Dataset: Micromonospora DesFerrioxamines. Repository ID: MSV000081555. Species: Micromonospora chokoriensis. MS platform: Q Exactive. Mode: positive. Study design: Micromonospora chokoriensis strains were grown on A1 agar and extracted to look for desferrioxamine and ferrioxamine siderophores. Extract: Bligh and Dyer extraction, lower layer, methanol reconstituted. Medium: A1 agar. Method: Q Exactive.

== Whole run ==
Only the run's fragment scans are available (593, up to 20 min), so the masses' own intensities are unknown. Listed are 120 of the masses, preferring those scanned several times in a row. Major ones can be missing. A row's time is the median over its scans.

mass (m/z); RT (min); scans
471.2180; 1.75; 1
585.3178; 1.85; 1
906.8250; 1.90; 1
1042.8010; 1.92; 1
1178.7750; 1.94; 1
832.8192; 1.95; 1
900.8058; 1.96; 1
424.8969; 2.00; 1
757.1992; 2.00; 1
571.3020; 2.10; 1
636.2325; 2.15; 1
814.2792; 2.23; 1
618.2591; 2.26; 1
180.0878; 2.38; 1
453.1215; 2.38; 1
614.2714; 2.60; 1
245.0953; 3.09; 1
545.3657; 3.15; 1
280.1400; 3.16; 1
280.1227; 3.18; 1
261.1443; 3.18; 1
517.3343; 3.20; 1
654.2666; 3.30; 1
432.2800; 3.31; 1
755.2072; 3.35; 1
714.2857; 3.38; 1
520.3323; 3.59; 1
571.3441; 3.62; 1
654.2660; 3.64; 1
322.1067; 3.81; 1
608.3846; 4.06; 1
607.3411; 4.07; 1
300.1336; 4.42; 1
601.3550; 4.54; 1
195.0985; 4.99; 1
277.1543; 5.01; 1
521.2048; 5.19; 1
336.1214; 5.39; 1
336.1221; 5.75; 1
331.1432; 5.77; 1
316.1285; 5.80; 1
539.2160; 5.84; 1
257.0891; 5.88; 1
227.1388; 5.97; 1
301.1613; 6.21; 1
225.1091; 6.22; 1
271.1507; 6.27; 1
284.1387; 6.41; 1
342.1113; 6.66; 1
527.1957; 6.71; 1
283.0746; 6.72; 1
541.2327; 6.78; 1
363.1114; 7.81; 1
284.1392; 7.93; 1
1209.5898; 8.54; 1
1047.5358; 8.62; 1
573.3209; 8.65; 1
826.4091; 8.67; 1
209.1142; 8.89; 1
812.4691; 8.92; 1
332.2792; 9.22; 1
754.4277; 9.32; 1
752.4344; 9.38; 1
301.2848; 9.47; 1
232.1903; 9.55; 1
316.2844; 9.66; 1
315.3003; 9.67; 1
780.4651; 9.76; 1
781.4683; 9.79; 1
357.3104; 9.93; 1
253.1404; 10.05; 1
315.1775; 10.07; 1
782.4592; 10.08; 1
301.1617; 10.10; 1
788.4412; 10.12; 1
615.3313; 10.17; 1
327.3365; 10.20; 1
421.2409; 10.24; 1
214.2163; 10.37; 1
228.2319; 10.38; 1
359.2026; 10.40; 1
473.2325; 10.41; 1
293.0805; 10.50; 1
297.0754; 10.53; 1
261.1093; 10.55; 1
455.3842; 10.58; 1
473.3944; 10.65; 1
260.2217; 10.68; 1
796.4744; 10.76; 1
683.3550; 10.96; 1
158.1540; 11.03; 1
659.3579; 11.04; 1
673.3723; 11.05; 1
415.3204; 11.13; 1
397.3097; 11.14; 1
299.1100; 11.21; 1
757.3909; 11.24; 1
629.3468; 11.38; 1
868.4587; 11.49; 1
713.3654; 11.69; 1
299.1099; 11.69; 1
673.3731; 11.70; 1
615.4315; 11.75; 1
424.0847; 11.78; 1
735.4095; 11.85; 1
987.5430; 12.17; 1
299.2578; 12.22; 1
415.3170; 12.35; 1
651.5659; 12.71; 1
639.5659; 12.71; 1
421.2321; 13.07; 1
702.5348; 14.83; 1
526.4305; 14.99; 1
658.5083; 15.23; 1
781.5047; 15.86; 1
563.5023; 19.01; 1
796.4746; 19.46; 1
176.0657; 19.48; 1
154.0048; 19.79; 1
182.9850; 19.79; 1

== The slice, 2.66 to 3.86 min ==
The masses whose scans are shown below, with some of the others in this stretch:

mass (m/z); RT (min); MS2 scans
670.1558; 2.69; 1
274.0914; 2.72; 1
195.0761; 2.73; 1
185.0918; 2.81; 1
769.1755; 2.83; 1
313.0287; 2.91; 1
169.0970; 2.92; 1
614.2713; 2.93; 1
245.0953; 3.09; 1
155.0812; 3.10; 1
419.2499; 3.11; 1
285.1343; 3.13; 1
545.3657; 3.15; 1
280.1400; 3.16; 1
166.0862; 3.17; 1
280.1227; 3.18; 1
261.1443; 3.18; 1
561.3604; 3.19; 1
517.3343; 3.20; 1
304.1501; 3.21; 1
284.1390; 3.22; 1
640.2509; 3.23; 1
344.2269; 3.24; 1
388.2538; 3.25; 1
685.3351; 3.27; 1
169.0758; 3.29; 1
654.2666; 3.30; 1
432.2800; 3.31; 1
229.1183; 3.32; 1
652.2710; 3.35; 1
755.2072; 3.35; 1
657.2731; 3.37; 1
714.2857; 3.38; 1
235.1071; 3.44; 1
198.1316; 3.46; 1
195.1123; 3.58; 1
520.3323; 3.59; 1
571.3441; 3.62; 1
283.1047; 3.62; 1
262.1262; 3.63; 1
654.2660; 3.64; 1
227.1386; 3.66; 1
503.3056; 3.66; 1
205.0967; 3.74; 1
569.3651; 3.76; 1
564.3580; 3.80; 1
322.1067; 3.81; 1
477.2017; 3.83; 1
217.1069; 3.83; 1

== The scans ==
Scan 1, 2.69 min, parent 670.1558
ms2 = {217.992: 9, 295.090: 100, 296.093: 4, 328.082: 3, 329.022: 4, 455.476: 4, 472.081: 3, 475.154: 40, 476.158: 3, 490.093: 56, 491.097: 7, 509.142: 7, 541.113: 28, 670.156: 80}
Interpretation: Losses from the precursor: C5H7NO3 to 541.113, C6H12O6 to 490.093.

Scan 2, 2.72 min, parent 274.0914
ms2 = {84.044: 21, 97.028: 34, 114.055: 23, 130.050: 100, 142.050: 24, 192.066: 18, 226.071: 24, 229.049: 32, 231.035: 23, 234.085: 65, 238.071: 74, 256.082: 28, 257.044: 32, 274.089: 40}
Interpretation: Losses from the precursor: H2O to 256.082, 2 H2O to 238.071, C5H8O4 to 142.050. Fragments with one fitting formula: 142.050 C6H8NO3+, 130.050 C5H8NO3+, 114.055 C5H8NO2+, 97.028 C5H5O2+, 84.044 C4H6NO+. Possible markers: 84.044 (glutamate or glutamine fragment).

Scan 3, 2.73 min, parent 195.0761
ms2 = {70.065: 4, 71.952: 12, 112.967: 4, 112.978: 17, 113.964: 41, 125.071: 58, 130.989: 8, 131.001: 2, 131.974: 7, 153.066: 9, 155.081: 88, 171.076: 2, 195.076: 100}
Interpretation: Ion formula probably C9H11N2O3+.

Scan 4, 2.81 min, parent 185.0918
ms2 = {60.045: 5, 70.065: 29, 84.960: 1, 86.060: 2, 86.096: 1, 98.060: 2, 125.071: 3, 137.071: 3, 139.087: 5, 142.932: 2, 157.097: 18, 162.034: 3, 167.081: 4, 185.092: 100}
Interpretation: Composition C8H13N2O3+; not identified further. Class: Carboxylic acids and derivatives.
Chance of each structure for C8H12N2O3 [M+H]+: O=C1NC(CO)C(=O)N2CCCC12 47%; other 53%

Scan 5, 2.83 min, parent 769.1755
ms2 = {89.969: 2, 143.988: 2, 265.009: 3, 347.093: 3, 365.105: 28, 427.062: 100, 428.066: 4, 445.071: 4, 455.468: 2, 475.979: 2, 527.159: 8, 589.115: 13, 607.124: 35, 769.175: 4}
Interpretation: Ion formula probably C24H43NaO24P+. Class: Organooxygen compounds.

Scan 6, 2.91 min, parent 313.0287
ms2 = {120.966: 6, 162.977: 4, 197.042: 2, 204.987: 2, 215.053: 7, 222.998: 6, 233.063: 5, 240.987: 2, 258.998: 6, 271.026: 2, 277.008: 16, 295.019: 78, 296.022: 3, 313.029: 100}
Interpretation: Level 3: related to the [M+Na]+ ion of Glucose 6-phosphate, O=CC(O)C(O)C(O)C(O)COP(=O)(O)O, with +CH2O (+30.0106 Da). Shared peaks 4, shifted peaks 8. So [M+Na]+ of C7H15O10P. The scaffold is a hypothesis.

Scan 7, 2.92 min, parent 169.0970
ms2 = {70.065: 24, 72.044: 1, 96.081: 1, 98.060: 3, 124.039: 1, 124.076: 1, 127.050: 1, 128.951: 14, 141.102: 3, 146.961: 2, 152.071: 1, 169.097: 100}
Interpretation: [M+H]+ of C8H12N2O2; a weak lead is Cyclo(-Ala-Pro), CC1N=C(O)C2CCCN2C1=O or something close to it. Class: Carboxylic acids and derivatives.
Chance of each structure for C8H12N2O2 [M+H]+: Cyclo(-Ala-Pro), CC1N=C(O)C2CCCN2C1=O 47%; CC1C(=O)NC(=O)C2CCCN12 3%; other 50%

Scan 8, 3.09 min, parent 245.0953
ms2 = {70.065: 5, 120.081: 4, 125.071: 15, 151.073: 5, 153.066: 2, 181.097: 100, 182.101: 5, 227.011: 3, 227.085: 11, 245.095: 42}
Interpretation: Ion C10H17N2O3S+, likely [M+H]+ of C10H16N2O3S; structure open.
Chance of each structure for C10H16N2O3S [M+H]+: Cyclo(L-Pro-OMet), C[S+]([O-])CCC1NC(=O)C2CCCN2C1=O 36%; other 64%

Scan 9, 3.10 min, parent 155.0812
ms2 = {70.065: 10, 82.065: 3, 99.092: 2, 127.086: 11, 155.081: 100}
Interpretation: [M+H]+ of C7H10N2O2; a weak lead is Cyclo-prolylglycine, O=C1NCC(=O)N2CCCC12 or something close to it. Class: Carboxylic acids and derivatives.

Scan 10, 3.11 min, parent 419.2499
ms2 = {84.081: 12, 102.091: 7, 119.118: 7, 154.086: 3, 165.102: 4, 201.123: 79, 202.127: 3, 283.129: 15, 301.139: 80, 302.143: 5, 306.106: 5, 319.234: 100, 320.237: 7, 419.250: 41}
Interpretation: Tentatively bisucaberin B, NCCCCCN(O)C(=O)CCC(=O)NCCCCCN(O)C(=O)CCC(=O)O (C18H34N4O7, [M+H]+). Class: Fatty Acyls.
Chance of each structure for C18H34N4O7 [M+H]+: bisucaberin B, NCCCCCN(O)C(=O)CCC(=O)NCCCCCN(O)C(=O)CCC(=O)O 60%; other 40%

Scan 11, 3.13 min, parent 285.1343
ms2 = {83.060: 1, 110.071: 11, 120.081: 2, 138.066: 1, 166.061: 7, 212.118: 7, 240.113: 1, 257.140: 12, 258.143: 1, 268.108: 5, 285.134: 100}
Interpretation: [M+H]+ of C15H16N4O2; a weak lead is CYCLO(-HIS-PHE), O=C1NC(Cc2cnc[nH]2)C(=O)NC1Cc1ccccc1 or something close to it. Class: Carboxylic acids and derivatives.

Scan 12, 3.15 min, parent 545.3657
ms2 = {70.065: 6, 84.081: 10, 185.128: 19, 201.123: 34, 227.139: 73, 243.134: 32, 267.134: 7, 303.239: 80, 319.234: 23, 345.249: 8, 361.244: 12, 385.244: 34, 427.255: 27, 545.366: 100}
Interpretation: Ion C25H49N6O7+, likely [M+H]+ of C25H48N6O7; structure open.
Chance of each structure for C25H48N6O7 [M+H]+: CC(=O)N(O)CCCCCNC(=O)CCC(=O)N(O)CCCCCNC(=O)CCC(=O)NCCCCCN 15%; CC(=O)NCCCCCNC(=O)CCC(=O)N(O)CCCCCNC(=O)CCC(=O)N(O)CCCCCN 8%; CC(=O)N(O)CCCCCNC(=O)CCC(=O)NCCCCCNC(=O)CCC(=O)N(O)CCCCCN 5%; other 72%

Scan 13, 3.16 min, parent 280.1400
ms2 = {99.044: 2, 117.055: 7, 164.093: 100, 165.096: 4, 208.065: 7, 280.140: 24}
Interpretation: Tentatively N6-Ethyl-deoxyadenosine, CCNc1ncnc2c1ncn2C1CC(O)C(CO)O1 (C12H17N5O3, [M+H]+). Class: Purine nucleosides.
Chance of each structure for C12H17N5O3 [M+H]+: N6-Ethyl-deoxyadenosine, CCNc1ncnc2c1ncn2C1CC(O)C(CO)O1 51%; other 49%

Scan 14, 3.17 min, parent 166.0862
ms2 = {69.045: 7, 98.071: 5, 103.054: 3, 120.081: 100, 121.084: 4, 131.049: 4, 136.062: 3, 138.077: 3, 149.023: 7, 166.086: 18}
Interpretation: Composition C9H12NO2+; not identified further. This scan alone may not settle the call.

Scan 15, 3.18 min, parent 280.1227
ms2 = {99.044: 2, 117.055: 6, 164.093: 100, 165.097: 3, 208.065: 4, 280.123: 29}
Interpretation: Formula candidates: C12H18N5OS+ 0.11. Fragments with one fitting formula: 164.093 C7H10N5+, 117.055 C5H9O3+.

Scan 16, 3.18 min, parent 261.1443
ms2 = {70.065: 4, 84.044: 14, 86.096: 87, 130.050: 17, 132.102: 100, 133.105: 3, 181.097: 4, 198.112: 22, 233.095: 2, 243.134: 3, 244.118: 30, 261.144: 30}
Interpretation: [M+H]+ of C11H20N2O5; a weak lead is 2-[[(4S)-4-amino-4-carboxybutanoyl]amino]hexanoic acid, CCCCC(NC(=O)CCC(N)C(=O)O)C(=O)O or something close to it. Class: Carboxylic acids and derivatives.

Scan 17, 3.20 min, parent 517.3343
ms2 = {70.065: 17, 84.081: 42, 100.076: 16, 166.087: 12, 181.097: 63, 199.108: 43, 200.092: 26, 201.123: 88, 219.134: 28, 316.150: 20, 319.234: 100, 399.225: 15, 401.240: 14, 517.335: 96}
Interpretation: [M+H]+ of C23H44N6O7; a weak lead is abloxime / IC202C, NCCCCCN(O)C(=O)CCC(=O)NCCCCCN(O)C(=O)CCC(=O)NCCCCC=NO or something close to it.
Chance of each structure for C23H44N6O7 [M+H]+: abloxime / IC202C, NCCCCCN(O)C(=O)CCC(=O)NCCCCCN(O)C(=O)CCC(=O)NCCCCC=NO 20%; other 80%

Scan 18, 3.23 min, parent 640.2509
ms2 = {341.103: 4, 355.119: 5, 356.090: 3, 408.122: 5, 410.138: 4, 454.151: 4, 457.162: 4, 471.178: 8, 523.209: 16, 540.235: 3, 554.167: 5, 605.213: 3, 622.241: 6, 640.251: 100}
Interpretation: Losses from the precursor: H2O to 622.241.

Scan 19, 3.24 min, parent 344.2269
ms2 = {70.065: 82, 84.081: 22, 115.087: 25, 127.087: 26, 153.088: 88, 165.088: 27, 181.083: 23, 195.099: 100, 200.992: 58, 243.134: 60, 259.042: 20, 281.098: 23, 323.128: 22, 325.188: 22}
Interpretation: Fragments with one fitting formula: 127.087 C6H11N2O+, 115.087 C5H11N2O+, 84.081 C5H10N+, 70.065 C4H8N+. Possible markers: 84.081 (lysine or pipecolate immonium), 70.065 (proline immonium).

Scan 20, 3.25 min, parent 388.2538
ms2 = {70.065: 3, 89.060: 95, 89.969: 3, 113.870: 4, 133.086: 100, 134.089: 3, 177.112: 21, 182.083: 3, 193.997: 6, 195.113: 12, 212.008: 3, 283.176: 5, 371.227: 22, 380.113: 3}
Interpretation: Likely Octaethylene glycol, OCCOCCOCCOCCOCCOCCOCCOCCO (C16H34O9, [M+NH4]+). Class: Organooxygen compounds.
Chance of each structure for C16H34O9 [M+NH4]+: Octaethylene glycol, OCCOCCOCCOCCOCCOCCOCCOCCO 88%; other 12%

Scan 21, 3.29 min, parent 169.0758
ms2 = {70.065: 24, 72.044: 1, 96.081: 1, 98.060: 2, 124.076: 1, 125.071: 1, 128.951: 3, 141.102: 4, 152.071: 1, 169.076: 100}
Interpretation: Composition C11H9N2+; not identified further.

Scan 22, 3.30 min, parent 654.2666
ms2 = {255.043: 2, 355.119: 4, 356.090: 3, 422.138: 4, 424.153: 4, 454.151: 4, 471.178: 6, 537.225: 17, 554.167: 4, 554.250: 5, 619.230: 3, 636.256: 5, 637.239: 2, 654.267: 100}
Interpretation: Losses from the precursor: NH3 to 637.239, H2O to 636.256, H2O + NH3 to 619.230.

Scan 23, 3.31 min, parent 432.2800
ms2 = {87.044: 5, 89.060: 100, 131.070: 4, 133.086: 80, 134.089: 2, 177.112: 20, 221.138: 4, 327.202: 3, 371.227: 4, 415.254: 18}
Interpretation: Likely Nonaethylene glycol, OCCOCCOCCOCCOCCOCCOCCOCCOCCO (C18H38O10, [M+NH4]+). Class: Organooxygen compounds.
Chance of each structure for C18H38O10 [M+NH4]+: Nonaethylene glycol, OCCOCCOCCOCCOCCOCCOCCOCCOCCO 88%; other 12%

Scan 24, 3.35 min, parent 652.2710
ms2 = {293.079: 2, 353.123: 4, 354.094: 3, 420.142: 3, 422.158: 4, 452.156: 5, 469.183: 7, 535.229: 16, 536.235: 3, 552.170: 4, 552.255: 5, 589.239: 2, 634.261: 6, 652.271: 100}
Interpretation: Losses from the precursor: H2O to 634.261.

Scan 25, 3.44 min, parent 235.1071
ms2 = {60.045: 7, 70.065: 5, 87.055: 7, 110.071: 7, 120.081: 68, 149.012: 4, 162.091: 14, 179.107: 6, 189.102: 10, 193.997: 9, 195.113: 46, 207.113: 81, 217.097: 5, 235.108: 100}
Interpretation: [M+H]+ of C12H14N2O3; a weak lead is CYCLO(-PHE-SER), O=C1NC(Cc2ccccc2)C(=O)NC1CO or something close to it.

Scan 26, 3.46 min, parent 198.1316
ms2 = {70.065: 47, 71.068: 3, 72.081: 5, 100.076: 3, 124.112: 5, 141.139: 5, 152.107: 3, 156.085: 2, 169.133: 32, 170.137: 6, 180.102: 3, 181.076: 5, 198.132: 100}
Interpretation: Fragments with one fitting formula: 124.112 C8H14N+, 72.081 C4H10N+, 70.065 C4H8N+. Possible markers: 70.065 (proline immonium).

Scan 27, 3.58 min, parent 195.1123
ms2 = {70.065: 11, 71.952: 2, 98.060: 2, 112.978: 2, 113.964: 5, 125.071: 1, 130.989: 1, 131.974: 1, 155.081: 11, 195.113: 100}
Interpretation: Ion C10H15N2O2+, likely [M+H]+ of C10H14N2O2; structure open. Class: Carboxylic acids and derivatives.
Chance of each structure for C10H14N2O2 [M+H]+: O=C1C2CCCN2C(=O)C2CCCN12 27%; C=CCC1NC(=O)C2CCCN2C1=O 15%; C=CCN1CC(=O)N2CCCC2C1=O 7%; CC(C)=C1NC(=O)C2CCCN2C1=O (in silico) 3%; other 48%

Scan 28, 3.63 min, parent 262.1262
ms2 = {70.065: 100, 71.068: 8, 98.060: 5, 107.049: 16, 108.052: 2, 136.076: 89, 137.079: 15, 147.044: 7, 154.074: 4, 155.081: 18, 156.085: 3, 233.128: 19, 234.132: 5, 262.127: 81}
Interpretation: [M+H]+ of C14H16N2O3; probably cyclo(tyrosyl-prolyl), O=C1NC(Cc2ccc(O)cc2)C(=O)N2CCCC12 or a near isomer. Class: Carboxylic acids and derivatives. What was isolated is the M+1 isotope of that ion.

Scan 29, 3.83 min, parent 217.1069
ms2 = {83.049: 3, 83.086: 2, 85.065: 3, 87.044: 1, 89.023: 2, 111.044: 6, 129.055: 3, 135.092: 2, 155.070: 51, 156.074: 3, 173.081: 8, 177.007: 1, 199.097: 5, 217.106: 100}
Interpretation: Tentatively Lactone G (AA-DEG), O=C1CCCCC(=O)OCCOCCO1 (C10H16O5, [M+H]+).
Chance of each structure for C10H16O5 [M+H]+: Lactone G (AA-DEG), O=C1CCCCC(=O)OCCOCCO1 61%; other 39%

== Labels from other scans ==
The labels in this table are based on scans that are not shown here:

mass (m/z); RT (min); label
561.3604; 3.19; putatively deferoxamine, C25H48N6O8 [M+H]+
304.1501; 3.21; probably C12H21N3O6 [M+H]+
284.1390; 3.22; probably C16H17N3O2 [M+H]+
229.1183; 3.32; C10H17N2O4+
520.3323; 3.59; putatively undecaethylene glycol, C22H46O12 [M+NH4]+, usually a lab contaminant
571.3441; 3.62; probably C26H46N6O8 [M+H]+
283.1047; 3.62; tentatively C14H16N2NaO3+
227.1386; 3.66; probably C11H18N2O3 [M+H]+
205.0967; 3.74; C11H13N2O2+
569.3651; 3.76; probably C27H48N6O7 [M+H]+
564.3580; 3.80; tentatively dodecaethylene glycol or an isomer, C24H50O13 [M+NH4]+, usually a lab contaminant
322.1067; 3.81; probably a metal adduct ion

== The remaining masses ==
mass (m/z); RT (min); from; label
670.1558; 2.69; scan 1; unassigned
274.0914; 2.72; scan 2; unassigned
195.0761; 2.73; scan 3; tentatively C9H11N2O3+
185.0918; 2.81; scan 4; C8H13N2O3+
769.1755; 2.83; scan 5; tentatively C24H43NaO24P+
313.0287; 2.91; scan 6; probably C7H15O10P [M+Na]+
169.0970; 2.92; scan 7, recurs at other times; tentatively Cyclo(-Ala-Pro) or an isomer, C8H12N2O2 [M+H]+ (perhaps background, or a peak's tail)
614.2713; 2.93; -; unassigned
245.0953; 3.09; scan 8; probably C10H16N2O3S [M+H]+
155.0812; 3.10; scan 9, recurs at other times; tentatively Cyclo-prolylglycine or an isomer, C7H10N2O2 [M+H]+ (perhaps background, or a peak's tail)
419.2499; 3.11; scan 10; tentatively bisucaberin B, C18H34N4O7 [M+H]+
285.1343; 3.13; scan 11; tentatively CYCLO(-HIS-PHE) or an isomer, C15H16N4O2 [M+H]+
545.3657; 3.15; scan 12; probably C25H48N6O7 [M+H]+
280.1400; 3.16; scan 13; tentatively N6-Ethyl-deoxyadenosine, C12H17N5O3 [M+H]+
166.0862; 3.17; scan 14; probably C9H12NO2+
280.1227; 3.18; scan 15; unassigned
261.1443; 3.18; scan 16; tentatively 2-[[(4S)-4-amino-4-carboxybutanoyl]amino]hexanoic acid or an isomer, C11H20N2O5 [M+H]+
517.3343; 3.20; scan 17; tentatively abloxime / IC202C or an isomer, C23H44N6O7 [M+H]+
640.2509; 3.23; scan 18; unassigned
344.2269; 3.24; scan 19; unassigned
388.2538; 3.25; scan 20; likely Octaethylene glycol, C16H34O9 [M+NH4]+, usually a lab contaminant
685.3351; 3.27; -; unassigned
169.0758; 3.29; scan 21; probably C11H9N2+
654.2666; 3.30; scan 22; unassigned
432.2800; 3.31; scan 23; likely Nonaethylene glycol, C18H38O10 [M+NH4]+, usually a lab contaminant
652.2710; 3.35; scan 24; unassigned
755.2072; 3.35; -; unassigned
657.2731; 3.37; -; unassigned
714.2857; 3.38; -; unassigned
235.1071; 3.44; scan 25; tentatively CYCLO(-PHE-SER) or an isomer, C12H14N2O3 [M+H]+
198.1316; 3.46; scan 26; unassigned
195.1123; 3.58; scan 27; probably C10H14N2O2 [M+H]+
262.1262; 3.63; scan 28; perhaps an isotope peak of C14H17N2O3+
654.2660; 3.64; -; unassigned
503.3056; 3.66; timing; probably [M+H]+ of the molecule that gives 520.3323 (putatively undecaethylene glycol), usually a lab contaminant
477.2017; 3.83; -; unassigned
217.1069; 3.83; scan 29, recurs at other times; tentatively Lactone G (AA-DEG), C10H16O5 [M+H]+, usually a lab contaminant (perhaps background, or a peak's tail)

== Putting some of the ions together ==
- At 3.59 min, 2 masses probably come from one molecule, putatively undecaethylene glycol (C22H46O12), usually a lab contaminant: 520.3323 [M+NH4]+ and 503.3056 [M+H]+.